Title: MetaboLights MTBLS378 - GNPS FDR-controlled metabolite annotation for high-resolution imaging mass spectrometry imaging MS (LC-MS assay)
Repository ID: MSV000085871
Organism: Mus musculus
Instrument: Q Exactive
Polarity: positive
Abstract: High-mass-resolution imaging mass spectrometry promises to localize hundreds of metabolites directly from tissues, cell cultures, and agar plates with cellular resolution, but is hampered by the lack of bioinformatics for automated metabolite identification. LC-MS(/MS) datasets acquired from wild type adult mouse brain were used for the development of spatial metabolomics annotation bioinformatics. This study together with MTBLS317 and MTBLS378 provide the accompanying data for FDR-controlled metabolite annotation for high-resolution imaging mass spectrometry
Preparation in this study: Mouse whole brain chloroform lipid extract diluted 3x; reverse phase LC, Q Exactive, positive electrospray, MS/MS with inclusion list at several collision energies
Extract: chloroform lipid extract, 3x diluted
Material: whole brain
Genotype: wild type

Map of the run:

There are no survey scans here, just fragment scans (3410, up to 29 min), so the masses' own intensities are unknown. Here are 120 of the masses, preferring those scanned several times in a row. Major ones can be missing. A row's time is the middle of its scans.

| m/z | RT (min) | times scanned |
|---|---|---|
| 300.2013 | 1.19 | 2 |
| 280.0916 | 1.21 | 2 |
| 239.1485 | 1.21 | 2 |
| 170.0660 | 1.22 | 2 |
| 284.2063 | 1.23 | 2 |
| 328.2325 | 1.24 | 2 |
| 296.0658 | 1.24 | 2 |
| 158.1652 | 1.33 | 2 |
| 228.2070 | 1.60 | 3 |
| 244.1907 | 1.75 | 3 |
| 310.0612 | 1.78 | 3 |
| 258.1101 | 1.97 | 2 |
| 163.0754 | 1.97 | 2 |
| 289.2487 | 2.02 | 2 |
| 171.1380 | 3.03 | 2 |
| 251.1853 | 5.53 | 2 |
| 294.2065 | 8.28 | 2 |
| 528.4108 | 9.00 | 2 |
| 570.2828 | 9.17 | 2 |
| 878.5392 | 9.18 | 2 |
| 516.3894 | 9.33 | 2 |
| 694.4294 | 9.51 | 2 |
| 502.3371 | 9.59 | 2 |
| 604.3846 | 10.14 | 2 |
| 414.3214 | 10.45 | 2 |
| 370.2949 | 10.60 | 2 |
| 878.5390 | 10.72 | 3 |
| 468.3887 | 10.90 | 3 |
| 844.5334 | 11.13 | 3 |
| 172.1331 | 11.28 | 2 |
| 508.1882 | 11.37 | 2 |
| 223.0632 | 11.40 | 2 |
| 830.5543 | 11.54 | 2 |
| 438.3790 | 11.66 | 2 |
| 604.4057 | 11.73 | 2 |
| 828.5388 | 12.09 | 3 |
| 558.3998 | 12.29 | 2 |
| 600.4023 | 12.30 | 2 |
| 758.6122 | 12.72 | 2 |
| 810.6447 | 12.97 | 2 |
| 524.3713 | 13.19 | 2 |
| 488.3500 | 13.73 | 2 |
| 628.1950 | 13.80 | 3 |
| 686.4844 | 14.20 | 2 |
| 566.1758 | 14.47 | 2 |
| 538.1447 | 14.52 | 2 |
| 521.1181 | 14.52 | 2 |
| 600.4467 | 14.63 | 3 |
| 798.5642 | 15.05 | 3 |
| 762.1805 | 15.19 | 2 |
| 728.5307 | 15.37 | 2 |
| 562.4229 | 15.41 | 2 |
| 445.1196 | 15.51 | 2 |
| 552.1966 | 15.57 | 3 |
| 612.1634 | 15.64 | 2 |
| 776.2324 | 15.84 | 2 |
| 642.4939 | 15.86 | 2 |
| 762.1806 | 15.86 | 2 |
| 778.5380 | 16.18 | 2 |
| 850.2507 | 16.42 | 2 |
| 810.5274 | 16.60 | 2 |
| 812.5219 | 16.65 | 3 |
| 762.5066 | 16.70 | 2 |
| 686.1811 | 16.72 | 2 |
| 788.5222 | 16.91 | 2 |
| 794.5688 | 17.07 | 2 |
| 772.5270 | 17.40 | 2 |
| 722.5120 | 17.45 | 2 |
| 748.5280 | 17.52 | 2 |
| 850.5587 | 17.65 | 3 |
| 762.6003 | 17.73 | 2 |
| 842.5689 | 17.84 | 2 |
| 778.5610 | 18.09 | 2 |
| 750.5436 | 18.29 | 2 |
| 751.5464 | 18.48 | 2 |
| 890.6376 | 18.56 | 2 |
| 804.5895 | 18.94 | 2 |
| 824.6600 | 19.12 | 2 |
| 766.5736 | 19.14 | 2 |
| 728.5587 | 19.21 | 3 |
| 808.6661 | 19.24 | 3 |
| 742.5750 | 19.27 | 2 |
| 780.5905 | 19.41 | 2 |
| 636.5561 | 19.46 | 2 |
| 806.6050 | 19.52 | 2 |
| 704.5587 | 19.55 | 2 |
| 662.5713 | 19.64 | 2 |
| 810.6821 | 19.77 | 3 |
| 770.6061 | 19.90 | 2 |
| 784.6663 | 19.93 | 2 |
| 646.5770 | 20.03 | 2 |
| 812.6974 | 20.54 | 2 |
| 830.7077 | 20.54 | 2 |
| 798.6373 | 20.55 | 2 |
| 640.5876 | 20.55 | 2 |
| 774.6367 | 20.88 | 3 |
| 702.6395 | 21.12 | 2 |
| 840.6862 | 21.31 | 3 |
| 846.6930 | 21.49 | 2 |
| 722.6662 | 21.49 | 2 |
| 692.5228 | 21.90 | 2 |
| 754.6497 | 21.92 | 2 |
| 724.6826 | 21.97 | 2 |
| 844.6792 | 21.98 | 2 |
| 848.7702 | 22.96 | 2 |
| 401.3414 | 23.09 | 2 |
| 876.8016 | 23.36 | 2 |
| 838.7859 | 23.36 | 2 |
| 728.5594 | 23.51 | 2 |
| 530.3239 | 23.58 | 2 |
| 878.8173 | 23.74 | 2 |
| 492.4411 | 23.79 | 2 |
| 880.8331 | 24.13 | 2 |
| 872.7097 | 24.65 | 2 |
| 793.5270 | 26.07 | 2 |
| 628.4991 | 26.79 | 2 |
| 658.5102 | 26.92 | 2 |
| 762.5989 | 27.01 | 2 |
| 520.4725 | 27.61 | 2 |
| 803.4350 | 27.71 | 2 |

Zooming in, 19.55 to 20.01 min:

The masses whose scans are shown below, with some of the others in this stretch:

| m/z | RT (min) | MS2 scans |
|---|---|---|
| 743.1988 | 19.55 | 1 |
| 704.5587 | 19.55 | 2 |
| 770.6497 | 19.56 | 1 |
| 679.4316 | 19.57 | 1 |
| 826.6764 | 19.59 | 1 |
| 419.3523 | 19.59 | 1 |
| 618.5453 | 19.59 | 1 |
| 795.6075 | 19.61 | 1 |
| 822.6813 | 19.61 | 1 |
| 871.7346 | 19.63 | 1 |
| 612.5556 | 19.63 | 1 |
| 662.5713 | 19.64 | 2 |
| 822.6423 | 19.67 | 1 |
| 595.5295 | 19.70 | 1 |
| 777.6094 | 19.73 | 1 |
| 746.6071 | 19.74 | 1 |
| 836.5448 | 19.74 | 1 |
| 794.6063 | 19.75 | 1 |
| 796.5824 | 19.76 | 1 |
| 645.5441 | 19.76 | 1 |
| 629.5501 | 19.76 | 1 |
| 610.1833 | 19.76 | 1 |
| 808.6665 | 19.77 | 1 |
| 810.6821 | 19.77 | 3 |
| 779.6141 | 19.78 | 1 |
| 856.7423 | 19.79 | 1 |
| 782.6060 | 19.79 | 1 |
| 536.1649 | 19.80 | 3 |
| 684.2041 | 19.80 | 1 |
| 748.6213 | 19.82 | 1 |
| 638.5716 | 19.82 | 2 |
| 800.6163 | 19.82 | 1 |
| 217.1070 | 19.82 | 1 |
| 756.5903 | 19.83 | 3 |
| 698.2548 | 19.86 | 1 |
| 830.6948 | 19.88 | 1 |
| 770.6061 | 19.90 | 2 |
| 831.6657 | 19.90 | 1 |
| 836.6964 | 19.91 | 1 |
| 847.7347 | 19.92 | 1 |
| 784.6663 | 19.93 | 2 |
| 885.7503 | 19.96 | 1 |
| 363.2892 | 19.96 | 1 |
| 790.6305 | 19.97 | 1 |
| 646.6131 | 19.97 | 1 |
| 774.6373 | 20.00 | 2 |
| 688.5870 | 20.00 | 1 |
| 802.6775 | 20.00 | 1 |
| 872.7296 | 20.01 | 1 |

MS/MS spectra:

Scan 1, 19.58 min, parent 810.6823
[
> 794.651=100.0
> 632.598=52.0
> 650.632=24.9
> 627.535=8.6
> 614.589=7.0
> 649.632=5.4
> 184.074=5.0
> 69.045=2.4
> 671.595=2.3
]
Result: C48H92NO8+; most likely C48H91NO8 as [M+H]+. No structure assigned. This scan alone may not settle the call. (p = 0.86).
Assigned peaks:
- 794.651: C47H88NO8+ (loss of CH4)
- 649.632: C46H81O+
- 632.598: C41H78NO3+ (loss of C7H14O5)
- 614.589: C41H76NO2+ (loss of C7H16O6)

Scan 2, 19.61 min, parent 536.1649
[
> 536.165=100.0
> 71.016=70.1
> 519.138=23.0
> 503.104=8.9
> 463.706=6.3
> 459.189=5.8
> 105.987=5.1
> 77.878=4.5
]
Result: Likely siloxane background ion. This scan alone may not settle the call. (p = 0.93)

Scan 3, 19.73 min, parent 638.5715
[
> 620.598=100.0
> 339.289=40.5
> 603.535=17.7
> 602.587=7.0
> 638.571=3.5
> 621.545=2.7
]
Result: The fragments point to diacylglycerol: DG 18:1_18:1, C39H72O5, [M+NH4]+. Double-bond positions are not determined.
Assigned peaks:
- 638.571: precursor
- 603.535: C39H71O4+ (loss of H2O + NH3)
- 339.289: C21H39O3+

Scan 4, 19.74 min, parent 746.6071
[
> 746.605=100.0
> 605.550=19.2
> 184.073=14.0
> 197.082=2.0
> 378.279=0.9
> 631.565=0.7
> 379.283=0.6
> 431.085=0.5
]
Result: Level 3: PC O-34:1 | C42H84NO7P | [M+H]+.
Assigned peaks:
- 746.605: precursor
- 605.550: C39H73O4+
- 197.082: C10H13O4+
- 184.073: C5H15NO4P+

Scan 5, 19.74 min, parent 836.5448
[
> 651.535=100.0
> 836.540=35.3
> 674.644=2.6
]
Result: Ion formula probably C46H79NO10P+. (p = 0.82) Likely class: Glycerophospholipids.

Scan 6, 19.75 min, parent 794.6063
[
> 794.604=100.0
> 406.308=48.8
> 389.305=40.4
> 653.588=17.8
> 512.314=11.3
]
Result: Ion formula probably C46H85NO7P+.
Assigned peaks:
- 794.604: precursor
- 653.588: C44H77O3+ (loss of C2H8NO4P)
- 512.314: C27H47NO6P+
- 389.305: C25H41O3+

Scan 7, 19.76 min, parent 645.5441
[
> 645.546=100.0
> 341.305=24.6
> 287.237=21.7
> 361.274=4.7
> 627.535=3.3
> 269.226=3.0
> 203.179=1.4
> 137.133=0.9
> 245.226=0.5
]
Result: Ion formula probably C41H73O5+.
Assigned peaks:
- 645.546: precursor
- 627.535: C41H71O4+ (loss of H2O)
- 361.274: C23H37O3+
- 341.305: C21H41O3+
- 287.237: C20H31O+
- 269.226: C20H29+
- 203.179: C15H23+

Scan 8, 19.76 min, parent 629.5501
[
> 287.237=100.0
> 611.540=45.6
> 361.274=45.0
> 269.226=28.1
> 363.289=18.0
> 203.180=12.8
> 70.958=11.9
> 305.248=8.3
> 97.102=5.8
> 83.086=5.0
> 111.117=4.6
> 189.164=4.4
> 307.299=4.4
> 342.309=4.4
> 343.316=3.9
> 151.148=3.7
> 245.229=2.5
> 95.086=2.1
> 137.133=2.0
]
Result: Composition C41H73O4+; not identified further. (p = 0.95). Likely class: Glycerolipids.
Assigned peaks:
- 611.540: C41H71O3+ (loss of H2O)
- 363.289: C23H39O3+
- 361.274: C23H37O3+
- 307.299: C21H39O+
- 305.248: C20H33O2+
- 287.237: C20H31O+
- 269.226: C20H29+
- 203.180: C15H23+
- 189.164: C14H21+
- 111.117: C8H15+
- 97.102: C7H13+
- 83.086: C6H11+

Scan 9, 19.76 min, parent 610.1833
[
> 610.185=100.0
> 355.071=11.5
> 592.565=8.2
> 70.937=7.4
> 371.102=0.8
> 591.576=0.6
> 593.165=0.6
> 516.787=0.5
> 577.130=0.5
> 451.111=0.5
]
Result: Likely siloxane background ion. This scan alone may not settle the call. (p = 0.93)

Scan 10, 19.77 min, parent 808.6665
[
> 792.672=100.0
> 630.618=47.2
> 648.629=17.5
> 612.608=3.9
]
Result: Ion formula probably C48H90NO8+. This scan alone may not settle the call.

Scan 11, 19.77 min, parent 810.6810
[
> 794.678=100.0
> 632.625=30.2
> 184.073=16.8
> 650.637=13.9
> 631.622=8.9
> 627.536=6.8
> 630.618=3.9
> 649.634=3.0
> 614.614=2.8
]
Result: Ion formula probably C48H92NO8+. Some main peaks are unassigned, so the spectrum may be mixed.

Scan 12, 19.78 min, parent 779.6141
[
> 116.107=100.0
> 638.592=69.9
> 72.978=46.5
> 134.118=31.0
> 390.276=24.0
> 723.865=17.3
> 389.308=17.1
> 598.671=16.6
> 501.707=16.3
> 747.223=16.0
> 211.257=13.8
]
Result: Mass differences fit C2H8NO4P to 638.592. Low-mass fragments fit 134.118 C6H16NO2+.

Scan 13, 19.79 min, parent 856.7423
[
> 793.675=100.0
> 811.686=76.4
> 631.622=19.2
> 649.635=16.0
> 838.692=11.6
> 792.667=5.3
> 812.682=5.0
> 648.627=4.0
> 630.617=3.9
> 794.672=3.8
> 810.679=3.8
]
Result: Ion formula probably C54H98NO6+.
Assigned peaks:
- 812.682: C51H90NO6+ (loss of C3H8)
- 811.686: C52H91O6+ (loss of C2H7N)
- 793.675: C52H89O5+
- 649.635: C46H81O+
- 648.627: C42H82NO3+
- 631.622: C46H79+

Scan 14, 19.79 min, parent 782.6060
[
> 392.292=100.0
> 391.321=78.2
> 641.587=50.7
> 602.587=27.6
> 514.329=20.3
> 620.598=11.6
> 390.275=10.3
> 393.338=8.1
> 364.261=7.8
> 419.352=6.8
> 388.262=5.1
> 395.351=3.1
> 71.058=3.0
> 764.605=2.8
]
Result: C45H85NO7P+; most likely C45H84NO7P as [M+H]+. No structure assigned. (p = 0.97). Likely class: Glycerophospholipids.
Assigned peaks:
- 641.587: C43H77O3+ (loss of C2H8NO4P)
- 620.598: C40H78NO3+ (loss of C5H7O4P)
- 602.587: C40H76NO2+ (loss of C5H9O5P)
- 514.329: C27H49NO6P+
- 419.352: C27H47O3+
- 393.338: C25H45O3+
- 391.321: C25H43O3+
- 390.275: C20H41NO4P+

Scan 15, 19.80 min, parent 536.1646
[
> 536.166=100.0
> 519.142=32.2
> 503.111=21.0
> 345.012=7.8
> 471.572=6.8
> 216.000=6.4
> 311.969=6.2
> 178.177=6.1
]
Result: Likely siloxane background ion. This scan alone may not settle the call. (p = 0.93)

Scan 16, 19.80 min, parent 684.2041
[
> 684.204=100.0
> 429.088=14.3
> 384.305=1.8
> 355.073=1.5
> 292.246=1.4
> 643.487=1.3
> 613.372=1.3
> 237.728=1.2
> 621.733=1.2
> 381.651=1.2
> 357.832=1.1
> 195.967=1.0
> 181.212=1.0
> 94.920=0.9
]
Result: Likely siloxane background ion. This scan alone may not settle the call. (p = 0.93)

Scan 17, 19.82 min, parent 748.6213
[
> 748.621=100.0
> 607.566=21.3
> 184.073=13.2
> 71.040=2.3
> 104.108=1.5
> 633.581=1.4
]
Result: Lipid: PC O-34:0 (C42H86NO7P, [M+H]+).
Assigned peaks:
- 748.621: precursor
- 633.581: C41H77O4+
- 607.566: C39H75O4+
- 184.073: C5H15NO4P+
- 104.108: C5H14NO+

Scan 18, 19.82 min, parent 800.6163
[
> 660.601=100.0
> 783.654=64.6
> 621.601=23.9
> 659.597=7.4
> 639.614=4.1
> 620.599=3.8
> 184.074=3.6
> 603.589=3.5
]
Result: [M+H]+ of PE 40:2, C45H86NO8P. (p = 0.94).
Assigned peaks:
- 660.601: C39H83NO4P+ (loss of C6H4O4)
- 659.597: C43H79O4+ (loss of C2H8NO4P)
- 639.614: C44H79O2+
- 621.601: C44H77O+

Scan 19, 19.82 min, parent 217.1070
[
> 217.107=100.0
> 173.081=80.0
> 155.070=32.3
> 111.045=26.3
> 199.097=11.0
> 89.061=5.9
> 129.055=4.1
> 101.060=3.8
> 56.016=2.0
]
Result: Tentatively Lactone G (AA-DEG), O=C1CCCCC(=O)OCCOCCO1 or a related isomer (C10H16O5, [M+H]+). (p = 0.64).
Candidates, with the chance of each:
- 0.32 Lactone G (AA-DEG), O=C1CCCCC(=O)OCCOCCO1 as [M+H]+
- 0.07 bis(2-hydroxyethyl) hexanedioate, O=C(CCCCC(=O)OCCO)OCCO as [M+H-H2O]+
- 0.06 6-[2-(2-hydroxyethoxy)ethoxy]-6-oxohexanoic acid, O=C(O)CCCCC(=O)OCCOCCO as [M+H-H2O]+
- 0.55 other
Assigned peaks:
- 217.107: precursor
- 199.097: C10H15O4+ (loss of H2O)
- 173.081: C8H13O4+ (loss of C2H4O)
- 155.070: C8H11O3+ (loss of C2H6O2)
- 129.055: C6H9O3+ (loss of C4H8O2)
- 111.045: C6H7O2+ (loss of C4H10O3)
- 101.060: C5H9O2+ (loss of C5H8O3)
- 89.061: C4H9O2+ (loss of C6H8O3)

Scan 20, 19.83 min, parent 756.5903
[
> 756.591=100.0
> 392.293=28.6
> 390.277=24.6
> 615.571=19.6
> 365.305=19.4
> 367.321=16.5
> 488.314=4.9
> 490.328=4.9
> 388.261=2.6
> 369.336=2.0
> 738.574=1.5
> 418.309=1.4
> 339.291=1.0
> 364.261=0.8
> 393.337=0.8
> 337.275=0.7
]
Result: [M+H]+ of PE O-38:3, C43H82NO7P. (p = 0.95).
Assigned peaks:
- 756.591: precursor
- 615.571: C41H75O3+ (loss of C2H8NO4P)
- 490.328: C25H49NO6P+
- 488.314: C25H47NO6P+
- 418.309: C22H45NO4P+
- 369.336: C23H45O3+
- 367.321: C23H43O3+
- 365.305: C23H41O3+

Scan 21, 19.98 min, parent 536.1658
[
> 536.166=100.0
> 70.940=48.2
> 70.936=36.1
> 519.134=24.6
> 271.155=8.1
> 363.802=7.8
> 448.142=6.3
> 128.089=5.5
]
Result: Likely siloxane background ion. This scan alone may not settle the call. (p = 0.93)

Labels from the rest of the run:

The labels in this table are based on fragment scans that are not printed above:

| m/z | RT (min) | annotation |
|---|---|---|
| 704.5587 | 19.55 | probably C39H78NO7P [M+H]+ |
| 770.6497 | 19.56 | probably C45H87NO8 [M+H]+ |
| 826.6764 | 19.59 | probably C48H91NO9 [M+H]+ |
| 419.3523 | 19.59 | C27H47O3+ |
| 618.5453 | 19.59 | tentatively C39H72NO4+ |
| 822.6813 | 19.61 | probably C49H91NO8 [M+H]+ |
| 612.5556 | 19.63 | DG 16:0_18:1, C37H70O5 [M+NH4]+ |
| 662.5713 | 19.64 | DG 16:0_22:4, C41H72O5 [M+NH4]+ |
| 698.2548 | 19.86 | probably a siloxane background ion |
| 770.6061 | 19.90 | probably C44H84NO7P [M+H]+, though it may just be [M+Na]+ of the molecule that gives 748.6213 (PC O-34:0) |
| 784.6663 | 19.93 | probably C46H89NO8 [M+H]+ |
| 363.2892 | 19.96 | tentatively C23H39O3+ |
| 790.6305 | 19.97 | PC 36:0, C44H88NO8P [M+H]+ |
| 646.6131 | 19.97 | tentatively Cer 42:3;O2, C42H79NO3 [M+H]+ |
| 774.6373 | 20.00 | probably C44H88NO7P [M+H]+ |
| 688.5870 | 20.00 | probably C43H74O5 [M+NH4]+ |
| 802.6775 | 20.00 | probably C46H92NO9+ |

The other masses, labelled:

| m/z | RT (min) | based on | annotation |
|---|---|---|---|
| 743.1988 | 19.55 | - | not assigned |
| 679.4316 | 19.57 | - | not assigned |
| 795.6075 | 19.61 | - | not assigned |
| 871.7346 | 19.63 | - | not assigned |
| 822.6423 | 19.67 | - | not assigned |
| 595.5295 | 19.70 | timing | probably [M+H]+ of the molecule that gives 612.5556 (DG 16:0_18:1) |
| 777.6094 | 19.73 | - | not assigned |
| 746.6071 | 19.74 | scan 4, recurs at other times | PC O-34:1, C42H84NO7P [M+H]+ (perhaps background, or a peak's tail) |
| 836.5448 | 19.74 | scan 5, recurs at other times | tentatively C46H79NO10P+ (perhaps background, or a peak's tail) |
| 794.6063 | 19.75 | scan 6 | tentatively C46H85NO7P+ |
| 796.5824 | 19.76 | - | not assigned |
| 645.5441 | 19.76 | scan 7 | tentatively C41H73O5+ |
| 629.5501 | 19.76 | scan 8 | C41H73O4+ |
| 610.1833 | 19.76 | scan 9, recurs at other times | probably a siloxane background ion (perhaps background, or a peak's tail) |
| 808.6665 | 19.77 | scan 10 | tentatively C48H90NO8+ |
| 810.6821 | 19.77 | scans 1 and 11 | probably C48H91NO8 [M+H]+ |
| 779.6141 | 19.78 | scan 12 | not assigned |
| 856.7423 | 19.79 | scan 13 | tentatively C54H98NO6+ |
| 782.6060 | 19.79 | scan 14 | probably C45H84NO7P [M+H]+ |
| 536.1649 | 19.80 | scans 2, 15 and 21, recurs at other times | probably a siloxane background ion (perhaps background, or a peak's tail) |
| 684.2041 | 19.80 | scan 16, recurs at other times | probably a siloxane background ion (perhaps background, or a peak's tail) |
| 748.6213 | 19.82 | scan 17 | PC O-34:0, C42H86NO7P [M+H]+ |
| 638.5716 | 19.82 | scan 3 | DG 18:1_18:1, C39H72O5 [M+NH4]+ |
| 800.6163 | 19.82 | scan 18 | PE 40:2, C45H86NO8P [M+H]+ |
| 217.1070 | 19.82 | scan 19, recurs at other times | tentatively Lactone G (AA-DEG) or an isomer, C10H16O5 [M+H]+, usually a lab contaminant (perhaps background, or a peak's tail) |
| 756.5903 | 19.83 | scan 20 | PE O-38:3, C43H82NO7P [M+H]+ |
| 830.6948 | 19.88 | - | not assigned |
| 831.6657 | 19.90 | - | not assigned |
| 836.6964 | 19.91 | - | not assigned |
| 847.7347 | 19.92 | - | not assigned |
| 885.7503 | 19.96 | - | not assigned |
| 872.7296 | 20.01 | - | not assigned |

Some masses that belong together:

- At 19.63 min, 2 masses probably come from one molecule, DG 16:0_18:1 (C37H70O5): 612.5556 [M+NH4]+ and 595.5295 [M+H]+.